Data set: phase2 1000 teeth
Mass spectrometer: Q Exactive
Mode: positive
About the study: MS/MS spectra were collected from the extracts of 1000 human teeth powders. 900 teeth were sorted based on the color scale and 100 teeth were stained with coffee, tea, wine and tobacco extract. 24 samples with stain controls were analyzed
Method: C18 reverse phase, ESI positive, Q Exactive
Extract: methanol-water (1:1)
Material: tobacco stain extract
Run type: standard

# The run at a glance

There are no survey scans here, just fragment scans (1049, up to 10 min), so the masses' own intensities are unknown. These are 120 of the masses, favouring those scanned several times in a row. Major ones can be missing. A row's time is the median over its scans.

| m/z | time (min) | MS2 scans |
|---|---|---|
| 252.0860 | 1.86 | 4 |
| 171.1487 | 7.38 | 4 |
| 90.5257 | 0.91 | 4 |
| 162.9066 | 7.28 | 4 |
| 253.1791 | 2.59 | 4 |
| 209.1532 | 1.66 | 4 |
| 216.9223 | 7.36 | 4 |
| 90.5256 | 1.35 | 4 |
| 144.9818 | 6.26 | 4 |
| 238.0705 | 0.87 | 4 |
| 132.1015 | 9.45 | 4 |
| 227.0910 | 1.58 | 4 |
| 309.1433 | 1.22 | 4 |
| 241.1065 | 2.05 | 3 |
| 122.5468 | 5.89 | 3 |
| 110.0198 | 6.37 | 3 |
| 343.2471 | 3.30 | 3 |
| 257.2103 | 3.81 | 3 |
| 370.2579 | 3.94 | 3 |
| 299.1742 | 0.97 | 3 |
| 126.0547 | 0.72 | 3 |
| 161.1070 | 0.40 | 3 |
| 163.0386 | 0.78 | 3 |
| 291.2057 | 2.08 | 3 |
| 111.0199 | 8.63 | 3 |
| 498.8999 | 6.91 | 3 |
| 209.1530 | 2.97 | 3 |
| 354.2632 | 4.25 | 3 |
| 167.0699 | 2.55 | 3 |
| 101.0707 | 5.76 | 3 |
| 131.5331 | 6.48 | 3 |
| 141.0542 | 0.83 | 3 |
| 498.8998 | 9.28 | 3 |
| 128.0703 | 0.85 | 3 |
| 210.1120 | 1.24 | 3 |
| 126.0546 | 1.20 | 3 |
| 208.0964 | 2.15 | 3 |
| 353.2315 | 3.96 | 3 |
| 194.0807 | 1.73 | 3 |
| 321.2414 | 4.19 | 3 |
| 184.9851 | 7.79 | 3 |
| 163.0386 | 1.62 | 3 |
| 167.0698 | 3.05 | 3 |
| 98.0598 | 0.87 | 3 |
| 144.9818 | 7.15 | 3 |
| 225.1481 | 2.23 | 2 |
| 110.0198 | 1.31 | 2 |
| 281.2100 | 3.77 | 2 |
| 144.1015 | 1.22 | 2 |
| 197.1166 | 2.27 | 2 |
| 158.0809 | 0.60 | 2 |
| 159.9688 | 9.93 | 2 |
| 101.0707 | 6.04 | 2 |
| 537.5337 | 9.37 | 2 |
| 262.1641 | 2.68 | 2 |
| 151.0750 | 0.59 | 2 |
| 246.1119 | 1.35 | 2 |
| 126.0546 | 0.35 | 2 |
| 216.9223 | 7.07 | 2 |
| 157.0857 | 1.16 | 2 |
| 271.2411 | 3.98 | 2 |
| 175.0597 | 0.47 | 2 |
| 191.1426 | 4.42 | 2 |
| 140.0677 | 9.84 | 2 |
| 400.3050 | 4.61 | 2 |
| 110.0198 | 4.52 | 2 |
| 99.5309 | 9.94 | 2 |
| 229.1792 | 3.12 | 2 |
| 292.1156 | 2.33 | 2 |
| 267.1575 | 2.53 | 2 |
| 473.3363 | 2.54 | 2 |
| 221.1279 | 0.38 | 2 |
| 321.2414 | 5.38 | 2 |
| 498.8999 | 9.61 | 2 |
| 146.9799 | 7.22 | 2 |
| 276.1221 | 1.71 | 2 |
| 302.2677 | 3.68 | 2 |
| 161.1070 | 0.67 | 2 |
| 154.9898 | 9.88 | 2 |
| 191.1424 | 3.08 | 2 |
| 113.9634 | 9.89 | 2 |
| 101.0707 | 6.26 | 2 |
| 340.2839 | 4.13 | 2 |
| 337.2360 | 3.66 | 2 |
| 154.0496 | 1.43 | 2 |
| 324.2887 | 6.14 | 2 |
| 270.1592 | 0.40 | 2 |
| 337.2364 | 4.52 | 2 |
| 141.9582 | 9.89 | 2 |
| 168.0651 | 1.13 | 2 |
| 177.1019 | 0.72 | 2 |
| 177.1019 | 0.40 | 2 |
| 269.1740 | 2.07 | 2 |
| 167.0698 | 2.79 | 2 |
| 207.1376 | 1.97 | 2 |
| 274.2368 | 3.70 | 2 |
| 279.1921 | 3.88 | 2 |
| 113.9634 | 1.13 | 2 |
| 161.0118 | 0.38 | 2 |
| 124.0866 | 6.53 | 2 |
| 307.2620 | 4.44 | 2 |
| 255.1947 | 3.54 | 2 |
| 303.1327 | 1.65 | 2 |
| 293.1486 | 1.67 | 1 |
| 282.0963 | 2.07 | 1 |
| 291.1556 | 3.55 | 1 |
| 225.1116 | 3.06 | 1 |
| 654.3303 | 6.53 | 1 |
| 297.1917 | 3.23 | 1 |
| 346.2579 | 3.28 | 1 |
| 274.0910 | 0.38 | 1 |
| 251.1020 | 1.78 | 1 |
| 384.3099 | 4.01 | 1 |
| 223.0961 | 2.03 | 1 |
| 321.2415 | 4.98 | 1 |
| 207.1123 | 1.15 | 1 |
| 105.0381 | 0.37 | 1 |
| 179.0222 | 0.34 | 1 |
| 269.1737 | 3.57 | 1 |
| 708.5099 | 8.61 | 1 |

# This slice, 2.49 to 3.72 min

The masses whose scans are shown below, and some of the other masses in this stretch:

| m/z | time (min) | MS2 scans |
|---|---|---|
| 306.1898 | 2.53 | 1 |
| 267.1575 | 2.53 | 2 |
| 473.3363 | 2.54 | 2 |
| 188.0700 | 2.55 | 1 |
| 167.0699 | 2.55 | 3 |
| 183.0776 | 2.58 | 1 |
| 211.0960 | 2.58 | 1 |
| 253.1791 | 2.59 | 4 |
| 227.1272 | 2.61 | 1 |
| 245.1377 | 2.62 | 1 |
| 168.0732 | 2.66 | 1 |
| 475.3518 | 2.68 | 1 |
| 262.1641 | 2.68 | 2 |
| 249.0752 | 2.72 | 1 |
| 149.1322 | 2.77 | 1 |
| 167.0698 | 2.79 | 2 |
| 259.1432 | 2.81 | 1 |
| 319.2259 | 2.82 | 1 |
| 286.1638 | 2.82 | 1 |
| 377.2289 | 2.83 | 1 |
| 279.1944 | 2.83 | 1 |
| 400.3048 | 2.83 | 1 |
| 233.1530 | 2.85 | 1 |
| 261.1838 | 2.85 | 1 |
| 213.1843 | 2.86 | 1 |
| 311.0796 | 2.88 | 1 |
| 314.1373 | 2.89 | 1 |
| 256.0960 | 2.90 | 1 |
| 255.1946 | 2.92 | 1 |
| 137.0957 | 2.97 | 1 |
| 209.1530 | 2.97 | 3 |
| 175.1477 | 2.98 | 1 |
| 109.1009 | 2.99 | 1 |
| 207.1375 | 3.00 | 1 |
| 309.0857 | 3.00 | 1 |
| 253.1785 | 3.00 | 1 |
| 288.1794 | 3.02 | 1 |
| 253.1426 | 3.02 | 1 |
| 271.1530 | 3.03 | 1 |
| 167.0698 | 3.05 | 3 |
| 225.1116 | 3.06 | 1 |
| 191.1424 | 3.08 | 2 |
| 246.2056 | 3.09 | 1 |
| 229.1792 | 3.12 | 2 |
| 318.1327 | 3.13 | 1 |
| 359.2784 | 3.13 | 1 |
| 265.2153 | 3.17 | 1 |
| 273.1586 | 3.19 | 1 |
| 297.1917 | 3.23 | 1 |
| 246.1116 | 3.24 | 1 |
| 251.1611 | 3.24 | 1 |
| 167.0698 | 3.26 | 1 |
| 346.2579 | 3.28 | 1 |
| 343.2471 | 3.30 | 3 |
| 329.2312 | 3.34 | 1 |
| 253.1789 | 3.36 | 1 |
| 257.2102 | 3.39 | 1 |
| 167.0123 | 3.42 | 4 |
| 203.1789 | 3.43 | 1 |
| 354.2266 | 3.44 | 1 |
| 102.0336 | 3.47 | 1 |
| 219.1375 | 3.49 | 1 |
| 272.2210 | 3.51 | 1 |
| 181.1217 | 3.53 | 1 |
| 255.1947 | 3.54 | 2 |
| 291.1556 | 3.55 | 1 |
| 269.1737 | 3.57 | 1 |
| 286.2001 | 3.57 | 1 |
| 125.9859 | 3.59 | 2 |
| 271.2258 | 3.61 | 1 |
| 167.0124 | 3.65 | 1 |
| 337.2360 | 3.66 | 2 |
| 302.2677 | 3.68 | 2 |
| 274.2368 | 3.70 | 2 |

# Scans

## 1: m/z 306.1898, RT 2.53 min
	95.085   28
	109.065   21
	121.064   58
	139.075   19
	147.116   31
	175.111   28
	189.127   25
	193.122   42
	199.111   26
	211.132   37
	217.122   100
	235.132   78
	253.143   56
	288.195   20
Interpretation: C14H28NO6+; most likely C14H24O6 as [M+NH4]+. No structure assigned. (p = 0.98).
Structure candidates for C14H24O6 [M+NH4]+, most likely first:
- 3,10-dihydroxy-4,9-dimethyldodec-6-enedioic acid, CC(CC=CCC(C)C(O)CC(=O)O)C(O)CC(=O)O 0.29
- none of these 0.71
Peak formulas, by exact mass:
- m/z 253.143 C14H21O4+ (2 H2O + NH3 lost)
- m/z 235.132 C14H19O3+
- m/z 217.122 C14H17O2+
- m/z 211.132 C12H19O3+
- m/z 193.122 C12H17O2+
- m/z 189.127 C13H17O+
- m/z 175.111 C12H15O+
- m/z 147.116 C11H15+
- m/z 139.075 C8H11O2+
- m/z 121.064 C8H9O+
- m/z 109.065 C7H9O+
- m/z 95.085 C7H11+

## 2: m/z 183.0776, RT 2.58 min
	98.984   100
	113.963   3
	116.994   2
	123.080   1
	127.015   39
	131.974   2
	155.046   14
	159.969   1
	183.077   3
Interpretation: Best structure, with high confidence: Triethyl phosphate, CCOP(=O)(OCC)OCC (C6H15O4P, [M+H]+). (p = 0.98). Class: Organic phosphoric acids and derivatives.
Structure candidates for C6H15O4P [M+H]+, most likely first:
- Triethyl phosphate, CCOP(=O)(OCC)OCC 0.98
- none of these 0.02
Peak formulas, by exact mass:
- m/z 183.077 C6H16O4P+ (precursor)
- m/z 155.046 C4H12O4P+ (C2H4 lost)
- m/z 127.015 C2H8O4P+ (C4H8 lost)
- m/z 98.984 H4O4P+ (C6H12 lost)

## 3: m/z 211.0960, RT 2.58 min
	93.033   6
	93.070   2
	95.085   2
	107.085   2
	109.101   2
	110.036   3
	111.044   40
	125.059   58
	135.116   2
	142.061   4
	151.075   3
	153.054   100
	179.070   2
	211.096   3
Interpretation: C11H15O4+; most likely C11H14O4 as [M+H]+. No structure assigned. (p = 0.97).
Structure candidates for C11H14O4 [M+H]+, most likely first:
- 4-(2-hydroxypropoxy)-3-methoxybenzaldehyde, COc1cc(C=O)ccc1OCC(C)O 0.19
- 2-Methoxy-4-(4-methyl-1,3-dioxolan-2-yl)phenol, COc1cc(C2OCC(C)O2)ccc1O 0.11
- 3-methoxy-4-(1-methoxyethoxy)benzaldehyde, COc1cc(C=O)ccc1OC(C)OC 0.04
- none of these 0.66
Peak formulas, by exact mass:
- m/z 211.096 C11H15O4+ (precursor)
- m/z 153.054 C8H9O3+ (C3H6O lost)
- m/z 125.059 C7H9O2+ (C4H6O2 lost)
- m/z 111.044 C6H7O2+
- m/z 93.033 C6H5O+

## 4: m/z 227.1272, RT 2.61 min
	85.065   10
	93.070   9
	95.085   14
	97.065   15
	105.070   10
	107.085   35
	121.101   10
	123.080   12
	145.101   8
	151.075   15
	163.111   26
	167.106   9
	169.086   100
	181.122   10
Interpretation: Composition C12H19O4+; not identified further. (p = 1.00).
Peak formulas, by exact mass:
- m/z 181.122 C11H17O2+ (CH2O2 lost)
- m/z 169.086 C9H13O3+ (C3H6O lost)
- m/z 167.106 C10H15O2+ (C2H4O2 lost)
- m/z 163.111 C11H15O+ (CH2O2 + H2O lost)
- m/z 151.075 C9H11O2+ (C3H8O2 lost)
- m/z 145.101 C11H13+
- m/z 123.080 C8H11O+
- m/z 121.101 C9H13+
- m/z 107.085 C8H11+
- m/z 105.070 C8H9+
- m/z 97.065 C6H9O+
- m/z 95.085 C7H11+
- m/z 93.070 C7H9+
- m/z 85.065 C5H9O+

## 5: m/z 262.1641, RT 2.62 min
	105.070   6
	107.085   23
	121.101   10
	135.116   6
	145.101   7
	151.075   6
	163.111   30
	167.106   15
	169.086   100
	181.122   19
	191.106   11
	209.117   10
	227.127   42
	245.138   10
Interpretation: C12H24NO5+; most likely C12H20O5 as [M+NH4]+. No structure assigned. (p = 0.98).
Peak formulas, by exact mass:
- m/z 245.138 C12H21O5+ (NH3 lost)
- m/z 227.127 C12H19O4+ (H2O + NH3 lost)
- m/z 209.117 C12H17O3+ (2 H2O + NH3 lost)
- m/z 191.106 C12H15O2+
- m/z 181.122 C11H17O2+
- m/z 169.086 C9H13O3+
- m/z 167.106 C10H15O2+
- m/z 163.111 C11H15O+
- m/z 151.075 C9H11O2+
- m/z 145.101 C11H13+
- m/z 135.116 C10H15+
- m/z 121.101 C9H13+
- m/z 107.085 C8H11+
- m/z 105.070 C8H9+

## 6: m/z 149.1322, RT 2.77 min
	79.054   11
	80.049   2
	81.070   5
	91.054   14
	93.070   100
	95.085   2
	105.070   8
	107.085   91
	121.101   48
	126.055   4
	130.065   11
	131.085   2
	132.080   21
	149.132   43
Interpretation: Composition C11H17+; not identified further. (p = 1.00).
Peak formulas, by exact mass:
- m/z 149.132 C11H17+ (precursor)
- m/z 121.101 C9H13+ (C2H4 lost)
- m/z 107.085 C8H11+ (C3H6 lost)
- m/z 105.070 C8H9+ (C3H8 lost)
- m/z 93.070 C7H9+ (C4H8 lost)
- m/z 91.054 C7H7+ (C4H10 lost)
- m/z 81.070 C6H9+ (C5H8 lost)
- m/z 79.054 C6H7+ (C5H10 lost)

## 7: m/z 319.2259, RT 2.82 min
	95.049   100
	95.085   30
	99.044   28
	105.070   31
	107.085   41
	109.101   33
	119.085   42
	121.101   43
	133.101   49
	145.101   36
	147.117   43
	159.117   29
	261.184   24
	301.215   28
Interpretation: Composition C20H31O3+; not identified further. (p = 1.00).
Peak formulas, by exact mass:
- m/z 301.215 C20H29O2+ (H2O lost)
- m/z 261.184 C17H25O2+ (C3H6O lost)
- m/z 159.117 C12H15+
- m/z 147.117 C11H15+
- m/z 145.101 C11H13+
- m/z 133.101 C10H13+
- m/z 121.101 C9H13+
- m/z 119.085 C9H11+
- m/z 109.101 C8H13+
- m/z 107.085 C8H11+
- m/z 105.070 C8H9+
- m/z 99.044 C5H7O2+
- m/z 95.085 C7H11+
- m/z 95.049 C6H7O+

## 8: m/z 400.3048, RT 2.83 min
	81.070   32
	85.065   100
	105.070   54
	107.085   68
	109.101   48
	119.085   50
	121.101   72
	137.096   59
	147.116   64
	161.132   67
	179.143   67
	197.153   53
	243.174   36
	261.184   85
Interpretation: Best ion formula, uncertain: C22H42NO5+. (p = 0.70).
Peak formulas, by exact mass:
- m/z 197.153 C12H21O2+
- m/z 179.143 C12H19O+
- m/z 161.132 C12H17+
- m/z 147.116 C11H15+
- m/z 137.096 C9H13O+
- m/z 121.101 C9H13+
- m/z 119.085 C9H11+
- m/z 109.101 C8H13+
- m/z 107.085 C8H11+
- m/z 105.070 C8H9+
- m/z 85.065 C5H9O+
- m/z 81.070 C6H9+

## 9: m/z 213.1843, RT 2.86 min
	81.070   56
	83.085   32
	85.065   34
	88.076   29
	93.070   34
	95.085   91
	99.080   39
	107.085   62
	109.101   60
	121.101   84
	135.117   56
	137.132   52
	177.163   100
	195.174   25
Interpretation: C13H25O2+; most likely C13H24O2 as [M+H]+. No structure assigned. (p = 0.87).
Peak formulas, by exact mass:
- m/z 195.174 C13H23O+ (H2O lost)
- m/z 177.163 C13H21+ (2 H2O lost)
- m/z 137.132 C10H17+ (C3H8O2 lost)
- m/z 135.117 C10H15+
- m/z 109.101 C8H13+
- m/z 107.085 C8H11+
- m/z 99.080 C6H11O+
- m/z 95.085 C7H11+
- m/z 93.070 C7H9+
- m/z 85.065 C5H9O+
- m/z 83.085 C6H11+
- m/z 81.070 C6H9+

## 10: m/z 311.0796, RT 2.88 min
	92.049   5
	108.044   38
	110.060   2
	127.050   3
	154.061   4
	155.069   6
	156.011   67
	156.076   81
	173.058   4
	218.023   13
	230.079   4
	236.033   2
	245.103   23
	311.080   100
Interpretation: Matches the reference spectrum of Sulfadimethoxine. Formula C12H14N4O4S, ion [M+H]+, structure COc1cc(NS(=O)(=O)c2ccc(N)cc2)nc(OC)n1.
Peak formulas, by exact mass:
- m/z 311.080 C12H15N4O4S+ (precursor)
- m/z 245.103 C12H13N4O2+ (H2O2S lost)
- m/z 218.023 C6H8N3O4S+ (C6H7N lost)
- m/z 156.076 C6H10N3O2+
- m/z 156.011 C6H6NO2S+
- m/z 154.061 C6H8N3O2+
- m/z 127.050 C5H7N2O2+
- m/z 110.060 C6H8NO+
- m/z 108.044 C6H6NO+
- m/z 92.049 C6H6N+

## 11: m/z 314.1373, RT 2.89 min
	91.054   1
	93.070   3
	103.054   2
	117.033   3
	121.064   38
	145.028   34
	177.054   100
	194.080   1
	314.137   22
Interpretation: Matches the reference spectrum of feruloyltyramine. Formula C18H19NO4, ion [M+H]+, structure COc1cc(C=CC(=O)NCCc2ccc(O)cc2)ccc1O.
Peak formulas, by exact mass:
- m/z 314.137 C18H20NO4+ (precursor)
- m/z 194.080 C10H12NO3+
- m/z 177.054 C10H9O3+ feruloyl acylium
- m/z 145.028 C9H5O2+
- m/z 121.064 C8H9O+
- m/z 117.033 C8H5O+
- m/z 103.054 C8H7+
- m/z 93.070 C7H9+
- m/z 91.054 C7H7+ benzyl/tropylium

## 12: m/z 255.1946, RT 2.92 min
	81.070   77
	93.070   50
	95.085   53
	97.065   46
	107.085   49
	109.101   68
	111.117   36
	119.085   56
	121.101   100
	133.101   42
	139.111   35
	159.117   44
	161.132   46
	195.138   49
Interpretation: Composition C15H27O3+; not identified further. (p = 1.00).
Peak formulas, by exact mass:
- m/z 195.138 C12H19O2+ (C3H8O lost)
- m/z 161.132 C12H17+
- m/z 159.117 C12H15+
- m/z 139.111 C9H15O+
- m/z 133.101 C10H13+
- m/z 121.101 C9H13+
- m/z 119.085 C9H11+
- m/z 111.117 C8H15+
- m/z 109.101 C8H13+
- m/z 107.085 C8H11+
- m/z 97.065 C6H9O+
- m/z 95.085 C7H11+
- m/z 93.070 C7H9+
- m/z 81.070 C6H9+

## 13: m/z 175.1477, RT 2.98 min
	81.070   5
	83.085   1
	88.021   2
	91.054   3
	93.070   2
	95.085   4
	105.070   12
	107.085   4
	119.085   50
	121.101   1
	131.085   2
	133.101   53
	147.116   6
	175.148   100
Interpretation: Composition C13H19+; not identified further. (p = 1.00).
Peak formulas, by exact mass:
- m/z 175.148 C13H19+ (precursor)
- m/z 147.116 C11H15+ (C2H4 lost)
- m/z 133.101 C10H13+ (C3H6 lost)
- m/z 119.085 C9H11+ (C4H8 lost)
- m/z 107.085 C8H11+ (C5H8 lost)
- m/z 105.070 C8H9+ (C5H10 lost)
- m/z 95.085 C7H11+ (C6H8 lost)
- m/z 91.054 C7H7+ (C6H12 lost)
- m/z 81.070 C6H9+ (C7H10 lost)

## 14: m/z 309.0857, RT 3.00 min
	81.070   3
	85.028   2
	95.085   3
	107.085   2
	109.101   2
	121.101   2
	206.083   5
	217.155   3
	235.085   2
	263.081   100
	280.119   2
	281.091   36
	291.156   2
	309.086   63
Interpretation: Likely Flazin, O=C(O)c1cc2c([nH]c3ccccc32)c(-c2ccc(CO)o2)n1 (C17H12N2O4, [M+H]+). (p = 0.75).
Structure candidates for C17H12N2O4 [M+H]+, most likely first:
- Flazin, O=C(O)c1cc2c([nH]c3ccccc32)c(-c2ccc(CO)o2)n1 0.75
- none of these 0.25
Peak formulas, by exact mass:
- m/z 309.086 C17H13N2O4+ (precursor)
- m/z 281.091 C16H13N2O3+ (CO lost)
- m/z 263.081 C16H11N2O2+ (CH2O2 lost)

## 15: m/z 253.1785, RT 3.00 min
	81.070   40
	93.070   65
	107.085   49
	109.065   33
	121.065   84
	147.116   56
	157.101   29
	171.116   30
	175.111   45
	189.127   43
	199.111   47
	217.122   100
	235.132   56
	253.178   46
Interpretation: Best ion formula, uncertain: C15H25O3+. (p = 0.70).
Peak formulas, by exact mass:
- m/z 253.178 C15H25O3+ (precursor)
- m/z 189.127 C13H17O+
- m/z 175.111 C12H15O+
- m/z 171.116 C13H15+
- m/z 157.101 C12H13+
- m/z 147.116 C11H15+
- m/z 121.065 C8H9O+
- m/z 109.065 C7H9O+
- m/z 107.085 C8H11+
- m/z 93.070 C7H9+
- m/z 81.070 C6H9+

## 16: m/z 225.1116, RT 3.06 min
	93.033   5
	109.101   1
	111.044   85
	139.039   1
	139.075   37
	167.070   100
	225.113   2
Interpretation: Tentatively CCOc1cc(C2OCC(C)O2)ccc1O (C12H16O4, [M+H]+). (p = 0.63).
Structure candidates for C12H16O4 [M+H]+, most likely first:
- CCOc1cc(C2OCC(C)O2)ccc1O 0.63
- 3-ethoxy-4-(ethoxymethoxy)benzaldehyde, CCOCOc1ccc(C=O)cc1OCC 0.04
- CCOc1cc(C=O)ccc1OC(C)CO (in silico) 0.03
- none of these 0.30
Peak formulas, by exact mass:
- m/z 225.113 C12H17O4+ (precursor)
- m/z 167.070 C9H11O3+ (C3H6O lost)
- m/z 139.075 C8H11O2+ (C4H6O2 lost)
- m/z 111.044 C6H7O2+
- m/z 93.033 C6H5O+

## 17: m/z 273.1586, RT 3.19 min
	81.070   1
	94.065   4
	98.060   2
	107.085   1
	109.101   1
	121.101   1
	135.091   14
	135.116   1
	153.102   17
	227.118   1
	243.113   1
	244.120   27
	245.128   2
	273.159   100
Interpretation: Formula candidates: C16H21N2O2+ 0.58. Top candidate: [M+H]+ of C16H20N2O2. If C16H21N2O2+: peaks explained: 245.128 C14H17N2O2+, 243.113 C14H15N2O2+, 227.118 C14H15N2O+, 153.102 C8H13N2O+, 135.116 C10H15+, 135.091 C8H11N2+, 121.101 C9H13+, 109.101 C8H13+, 107.085 C8H11+, 98.060 C5H8NO+, 94.065 C6H8N+, 81.070 C6H9+.

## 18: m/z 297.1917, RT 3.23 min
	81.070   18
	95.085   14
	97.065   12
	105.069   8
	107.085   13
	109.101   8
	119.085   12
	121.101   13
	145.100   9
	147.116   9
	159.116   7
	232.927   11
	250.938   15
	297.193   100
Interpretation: Small ions: 159.116 C12H15+, 147.116 C11H15+, 145.100 C11H13+, 121.101 C9H13+, 119.085 C9H11+, 109.101 C8H13+, 107.085 C8H11+, 105.069 C8H9+, 97.065 C6H9O+, 95.085 C7H11+, 81.070 C6H9+.

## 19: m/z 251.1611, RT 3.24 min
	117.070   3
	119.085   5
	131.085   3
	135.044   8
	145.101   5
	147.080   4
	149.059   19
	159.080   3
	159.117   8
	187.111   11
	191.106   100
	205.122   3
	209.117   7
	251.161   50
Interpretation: Composition C13H24NaO3+; not identified further. This ion alone may not settle the call. Much of the strong signal is not assigned to this ion.

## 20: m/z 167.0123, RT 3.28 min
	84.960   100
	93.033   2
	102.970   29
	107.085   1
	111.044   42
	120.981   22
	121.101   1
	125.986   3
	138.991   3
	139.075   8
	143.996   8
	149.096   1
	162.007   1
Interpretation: Reads as calcium adduct ion (CaC5H7N2O2+). (p = 0.71)

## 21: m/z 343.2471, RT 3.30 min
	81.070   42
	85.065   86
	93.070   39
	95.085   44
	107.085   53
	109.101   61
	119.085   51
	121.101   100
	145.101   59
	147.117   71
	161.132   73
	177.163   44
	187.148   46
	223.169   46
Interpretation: Best ion formula, uncertain: C19H35O5+. (p = 0.70).
Peak formulas, by exact mass:
- m/z 223.169 C14H23O2+
- m/z 187.148 C14H19+
- m/z 177.163 C13H21+
- m/z 161.132 C12H17+
- m/z 147.117 C11H15+
- m/z 145.101 C11H13+
- m/z 121.101 C9H13+
- m/z 119.085 C9H11+
- m/z 109.101 C8H13+
- m/z 107.085 C8H11+
- m/z 95.085 C7H11+
- m/z 93.070 C7H9+
- m/z 85.065 C5H9O+
- m/z 81.070 C6H9+

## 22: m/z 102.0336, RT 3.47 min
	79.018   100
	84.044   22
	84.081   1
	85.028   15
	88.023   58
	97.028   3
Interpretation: Composition C7H4N+; not identified further. This ion alone may not settle the call. Much of the strong signal is not assigned to this ion.

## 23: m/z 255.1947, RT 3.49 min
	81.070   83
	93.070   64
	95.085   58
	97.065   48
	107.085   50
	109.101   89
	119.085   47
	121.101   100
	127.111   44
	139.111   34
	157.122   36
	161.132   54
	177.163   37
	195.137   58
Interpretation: Composition C15H27O3+; not identified further. (p = 1.00).
Peak formulas, by exact mass:
- m/z 195.137 C12H19O2+ (C3H8O lost)
- m/z 177.163 C13H21+ (C2H6O3 lost)
- m/z 161.132 C12H17+
- m/z 157.122 C9H17O2+ (C6H10O lost)
- m/z 139.111 C9H15O+
- m/z 127.111 C8H15O+
- m/z 121.101 C9H13+
- m/z 119.085 C9H11+
- m/z 109.101 C8H13+
- m/z 107.085 C8H11+
- m/z 97.065 C6H9O+
- m/z 95.085 C7H11+
- m/z 93.070 C7H9+
- m/z 81.070 C6H9+

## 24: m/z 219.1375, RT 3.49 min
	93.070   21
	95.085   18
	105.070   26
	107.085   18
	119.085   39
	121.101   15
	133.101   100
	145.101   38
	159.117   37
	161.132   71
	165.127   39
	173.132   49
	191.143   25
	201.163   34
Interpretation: Composition C14H19O2+; not identified further. (p = 1.00).
Peak formulas, by exact mass:
- m/z 191.143 C13H19O+ (CO lost)
- m/z 173.132 C13H17+ (CH2O2 lost)
- m/z 165.127 C11H17O+ (C3H2O lost)
- m/z 161.132 C12H17+ (C2H2O2 lost)
- m/z 159.117 C12H15+ (C2H4O2 lost)
- m/z 145.101 C11H13+ (C3H6O2 lost)
- m/z 133.101 C10H13+ (C4H6O2 lost)
- m/z 121.101 C9H13+ (C5H6O2 lost)
- m/z 119.085 C9H11+
- m/z 107.085 C8H11+
- m/z 105.070 C8H9+
- m/z 95.085 C7H11+
- m/z 93.070 C7H9+

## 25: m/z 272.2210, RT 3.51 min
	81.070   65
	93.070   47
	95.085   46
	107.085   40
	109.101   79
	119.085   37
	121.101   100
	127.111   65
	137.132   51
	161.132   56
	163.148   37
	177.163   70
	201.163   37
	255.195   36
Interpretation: Composition C15H30NO3+; not identified further. (p = 1.00).
Peak formulas, by exact mass:
- m/z 255.195 C15H27O3+ (NH3 lost)
- m/z 201.163 C15H21+
- m/z 177.163 C13H21+
- m/z 163.148 C12H19+
- m/z 161.132 C12H17+
- m/z 137.132 C10H17+
- m/z 127.111 C8H15O+
- m/z 121.101 C9H13+
- m/z 119.085 C9H11+
- m/z 109.101 C8H13+
- m/z 107.085 C8H11+
- m/z 95.085 C7H11+
- m/z 93.070 C7H9+
- m/z 81.070 C6H9+

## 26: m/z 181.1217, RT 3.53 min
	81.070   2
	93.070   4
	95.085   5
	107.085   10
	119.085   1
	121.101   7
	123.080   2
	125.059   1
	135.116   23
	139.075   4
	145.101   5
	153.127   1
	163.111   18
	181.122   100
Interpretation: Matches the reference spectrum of Dihydroactinidiolide. Formula C11H16O2, ion [M+H]+, structure CC1(C)CCCC2(C)OC(=O)C=C12.
Peak formulas, by exact mass:
- m/z 181.122 C11H17O2+ (precursor)
- m/z 163.111 C11H15O+ (H2O lost)
- m/z 153.127 C10H17O+ (CO lost)
- m/z 145.101 C11H13+ (2 H2O lost)
- m/z 139.075 C8H11O2+ (C3H6 lost)
- m/z 135.116 C10H15+ (CH2O2 lost)
- m/z 125.059 C7H9O2+ (C4H8 lost)
- m/z 123.080 C8H11O+ (C3H6O lost)
- m/z 121.101 C9H13+ (C2H4O2 lost)
- m/z 119.085 C9H11+ (C2H6O2 lost)
- m/z 107.085 C8H11+ (C3H6O2 lost)
- m/z 95.085 C7H11+ (C4H6O2 lost)
- m/z 93.070 C7H9+ (C4H8O2 lost)
- m/z 81.070 C6H9+

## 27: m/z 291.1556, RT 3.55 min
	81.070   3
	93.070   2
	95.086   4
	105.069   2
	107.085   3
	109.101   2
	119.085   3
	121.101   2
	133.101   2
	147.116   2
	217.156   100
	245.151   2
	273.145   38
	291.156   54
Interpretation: C15H24NaO4+; most likely C15H24O4 as [M+Na]+. No structure assigned. (p = 0.85).
Peak formulas, by exact mass:
- m/z 291.156 C15H24NaO4+ (precursor)
- m/z 273.145 C15H22NaO3+ (H2O lost)
- m/z 217.156 C13H22NaO+ (C2H2O3 lost)

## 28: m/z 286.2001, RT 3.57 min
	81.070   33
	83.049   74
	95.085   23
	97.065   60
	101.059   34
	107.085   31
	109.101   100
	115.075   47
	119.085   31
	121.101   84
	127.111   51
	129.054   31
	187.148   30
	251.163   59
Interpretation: Appears at about the same time as scan 27, and the two masses fit one molecule, C15H24O4, as [M+Na]+ there and [M+NH4]+ here. The ion is then C15H28NO4+.
Peak formulas, by exact mass:
- m/z 251.163 C15H23O3+ (H2O + NH3 lost)
- m/z 187.148 C14H19+
- m/z 129.054 C6H9O3+
- m/z 127.111 C8H15O+
- m/z 121.101 C9H13+
- m/z 119.085 C9H11+
- m/z 115.075 C6H11O2+
- m/z 109.101 C8H13+
- m/z 107.085 C8H11+
- m/z 101.059 C5H9O2+
- m/z 97.065 C6H9O+
- m/z 95.085 C7H11+
- m/z 83.049 C5H7O+
- m/z 81.070 C6H9+

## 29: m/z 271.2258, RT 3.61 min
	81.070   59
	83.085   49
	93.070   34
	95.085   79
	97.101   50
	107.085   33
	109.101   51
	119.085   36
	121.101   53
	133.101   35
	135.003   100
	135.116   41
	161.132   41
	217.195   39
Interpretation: Composition C16H31O3+; not identified further. (p = 0.97).
Peak formulas, by exact mass:
- m/z 217.195 C16H25+ (3 H2O lost)
- m/z 135.116 C10H15+
- m/z 133.101 C10H13+
- m/z 121.101 C9H13+
- m/z 119.085 C9H11+
- m/z 109.101 C8H13+
- m/z 107.085 C8H11+
- m/z 97.101 C7H13+
- m/z 95.085 C7H11+
- m/z 93.070 C7H9+
- m/z 83.085 C6H11+
- m/z 81.070 C6H9+

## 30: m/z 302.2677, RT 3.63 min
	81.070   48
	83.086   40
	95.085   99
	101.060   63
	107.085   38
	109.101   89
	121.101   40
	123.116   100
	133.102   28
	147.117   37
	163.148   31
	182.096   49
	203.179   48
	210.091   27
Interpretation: Formula candidates: C17H36NO3+ 0.67. If C17H36NO3+: peaks explained: 203.179 C15H23+, 163.148 C12H19+, 147.117 C11H15+, 133.102 C10H13+, 123.116 C9H15+, 121.101 C9H13+, 109.101 C8H13+, 107.085 C8H11+, 101.060 C5H9O2+, 95.085 C7H11+, 83.086 C6H11+, 81.070 C6H9+.

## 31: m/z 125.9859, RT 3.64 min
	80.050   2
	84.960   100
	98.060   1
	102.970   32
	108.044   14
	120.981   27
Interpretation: Reads as calcium adduct ion (CaC3H4NO2+). (p = 0.65)

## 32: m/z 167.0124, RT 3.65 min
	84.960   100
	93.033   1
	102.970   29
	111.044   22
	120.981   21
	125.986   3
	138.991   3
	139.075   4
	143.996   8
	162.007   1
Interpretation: Reads as inorganic or metal-containing ion. (p = 0.80)

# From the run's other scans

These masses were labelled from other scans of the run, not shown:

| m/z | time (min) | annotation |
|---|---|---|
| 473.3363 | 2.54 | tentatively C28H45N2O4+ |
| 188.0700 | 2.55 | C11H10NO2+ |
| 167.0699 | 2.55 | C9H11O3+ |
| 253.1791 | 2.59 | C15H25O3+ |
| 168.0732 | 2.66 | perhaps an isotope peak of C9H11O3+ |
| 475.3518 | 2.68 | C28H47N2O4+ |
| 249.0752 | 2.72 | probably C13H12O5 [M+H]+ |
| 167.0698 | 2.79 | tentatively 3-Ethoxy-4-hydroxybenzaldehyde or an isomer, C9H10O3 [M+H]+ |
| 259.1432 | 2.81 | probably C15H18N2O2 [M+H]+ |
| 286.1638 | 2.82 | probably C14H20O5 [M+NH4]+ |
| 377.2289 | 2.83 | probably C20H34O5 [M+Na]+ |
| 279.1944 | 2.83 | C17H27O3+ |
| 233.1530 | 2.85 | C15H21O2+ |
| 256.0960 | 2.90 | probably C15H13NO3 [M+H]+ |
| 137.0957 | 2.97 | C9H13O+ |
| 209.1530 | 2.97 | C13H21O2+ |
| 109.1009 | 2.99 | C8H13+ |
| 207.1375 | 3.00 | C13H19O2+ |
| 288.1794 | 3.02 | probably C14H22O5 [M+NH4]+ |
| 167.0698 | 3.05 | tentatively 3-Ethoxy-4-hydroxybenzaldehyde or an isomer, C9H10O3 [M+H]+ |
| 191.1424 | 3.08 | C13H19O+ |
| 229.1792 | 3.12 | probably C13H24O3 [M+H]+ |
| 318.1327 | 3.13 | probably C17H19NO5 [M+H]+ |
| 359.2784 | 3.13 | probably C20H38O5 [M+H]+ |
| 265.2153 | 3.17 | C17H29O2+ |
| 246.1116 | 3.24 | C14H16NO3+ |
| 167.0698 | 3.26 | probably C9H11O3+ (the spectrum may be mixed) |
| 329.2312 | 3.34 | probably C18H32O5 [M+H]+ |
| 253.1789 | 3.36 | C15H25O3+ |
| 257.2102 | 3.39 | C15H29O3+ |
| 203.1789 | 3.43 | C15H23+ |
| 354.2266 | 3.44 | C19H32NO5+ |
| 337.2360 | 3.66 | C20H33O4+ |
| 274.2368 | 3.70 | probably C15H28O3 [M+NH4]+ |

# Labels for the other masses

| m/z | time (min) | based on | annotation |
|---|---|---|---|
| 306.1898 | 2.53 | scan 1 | probably C14H24O6 [M+NH4]+ |
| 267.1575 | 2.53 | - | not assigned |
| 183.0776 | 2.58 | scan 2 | Triethyl phosphate, C6H15O4P [M+H]+, usually a lab contaminant |
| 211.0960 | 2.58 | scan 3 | probably C11H14O4 [M+H]+ |
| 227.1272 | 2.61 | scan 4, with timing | probably [M+H-H2O]+ of the molecule that gives 262.1641 (C12H20O5) |
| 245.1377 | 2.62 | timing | probably [M+H]+ of the molecule that gives 262.1641 (C12H20O5) |
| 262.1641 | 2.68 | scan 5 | probably C12H20O5 [M+NH4]+ |
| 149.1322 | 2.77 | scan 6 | C11H17+ |
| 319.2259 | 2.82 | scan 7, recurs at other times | C20H31O3+ (perhaps background, or a peak's tail) |
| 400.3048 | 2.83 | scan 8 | tentatively C22H42NO5+ |
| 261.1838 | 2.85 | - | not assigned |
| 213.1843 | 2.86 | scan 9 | probably C13H24O2 [M+H]+ |
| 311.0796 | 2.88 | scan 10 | putatively Sulfadimethoxine, C12H14N4O4S [M+H]+, often an added standard |
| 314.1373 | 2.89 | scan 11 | putatively feruloyltyramine, C18H19NO4 [M+H]+ |
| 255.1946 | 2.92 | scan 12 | C15H27O3+ |
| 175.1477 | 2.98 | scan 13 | C13H19+ |
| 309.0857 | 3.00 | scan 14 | likely Flazin, C17H12N2O4 [M+H]+ |
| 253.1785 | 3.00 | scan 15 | tentatively C15H25O3+ |
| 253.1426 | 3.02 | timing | probably [M+H-H2O]+ of the molecule that gives 288.1794 (C14H22O5) |
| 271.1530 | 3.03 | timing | probably [M+H]+ of the molecule that gives 288.1794 (C14H22O5) |
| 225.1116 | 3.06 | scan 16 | tentatively CCOc1cc(C2OCC(C)O2)ccc1O, C12H16O4 [M+H]+ |
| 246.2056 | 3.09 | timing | probably [M+NH4]+ of the molecule that gives 229.1792 (C13H24O3) |
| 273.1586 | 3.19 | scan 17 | not assigned |
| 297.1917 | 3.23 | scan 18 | not assigned |
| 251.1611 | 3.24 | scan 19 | probably C13H24NaO3+ (the spectrum may be mixed) |
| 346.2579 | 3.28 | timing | probably [M+NH4]+ of the molecule that gives 329.2312 (C18H32O5) |
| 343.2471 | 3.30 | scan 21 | tentatively C19H35O5+ |
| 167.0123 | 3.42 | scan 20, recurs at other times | probably a calcium adduct ion (perhaps background, or a peak's tail) |
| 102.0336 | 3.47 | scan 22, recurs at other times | probably C7H4N+ (the spectrum may be mixed) (perhaps background, or a peak's tail) |
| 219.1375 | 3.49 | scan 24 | C14H19O2+ |
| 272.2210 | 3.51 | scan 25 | C15H30NO3+ |
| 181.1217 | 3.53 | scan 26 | putatively Dihydroactinidiolide, C11H16O2 [M+H]+ |
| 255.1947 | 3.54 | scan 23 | C15H27O3+ |
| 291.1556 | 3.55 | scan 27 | probably C15H24O4 [M+Na]+ |
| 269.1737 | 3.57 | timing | probably [M+H]+ of the molecule that gives 291.1556 (C15H24O4) |
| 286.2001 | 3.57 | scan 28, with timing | probably [M+NH4]+ of the molecule that gives 291.1556 (C15H24O4) |
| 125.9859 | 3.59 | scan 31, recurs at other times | probably a calcium adduct ion (perhaps background, or a peak's tail) |
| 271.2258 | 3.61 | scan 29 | C16H31O3+ |
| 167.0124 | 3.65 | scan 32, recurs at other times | probably an inorganic or metal-containing ion (perhaps background, or a peak's tail) |
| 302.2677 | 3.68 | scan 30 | not assigned |

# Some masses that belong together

- At 2.68 min, 3 masses probably come from one molecule, C12H20O5: 262.1641 [M+NH4]+, 245.1377 [M+H]+ and 227.1272 [M+H-H2O]+.
- At 3.02 min, 3 masses probably come from one molecule, C14H22O5: 288.1794 [M+NH4]+, 271.1530 [M+H]+ and 253.1426 [M+H-H2O]+.
- At 3.12 min, 2 masses probably come from one molecule, C13H24O3: 229.1792 [M+H]+ and 246.2056 [M+NH4]+.
- At 3.34 min, 2 masses probably come from one molecule, C18H32O5: 329.2312 [M+H]+ and 346.2579 [M+NH4]+.
- At 3.55 min, 3 masses probably come from one molecule, C15H24O4: 291.1556 [M+Na]+, 269.1737 [M+H]+ and 286.2001 [M+NH4]+.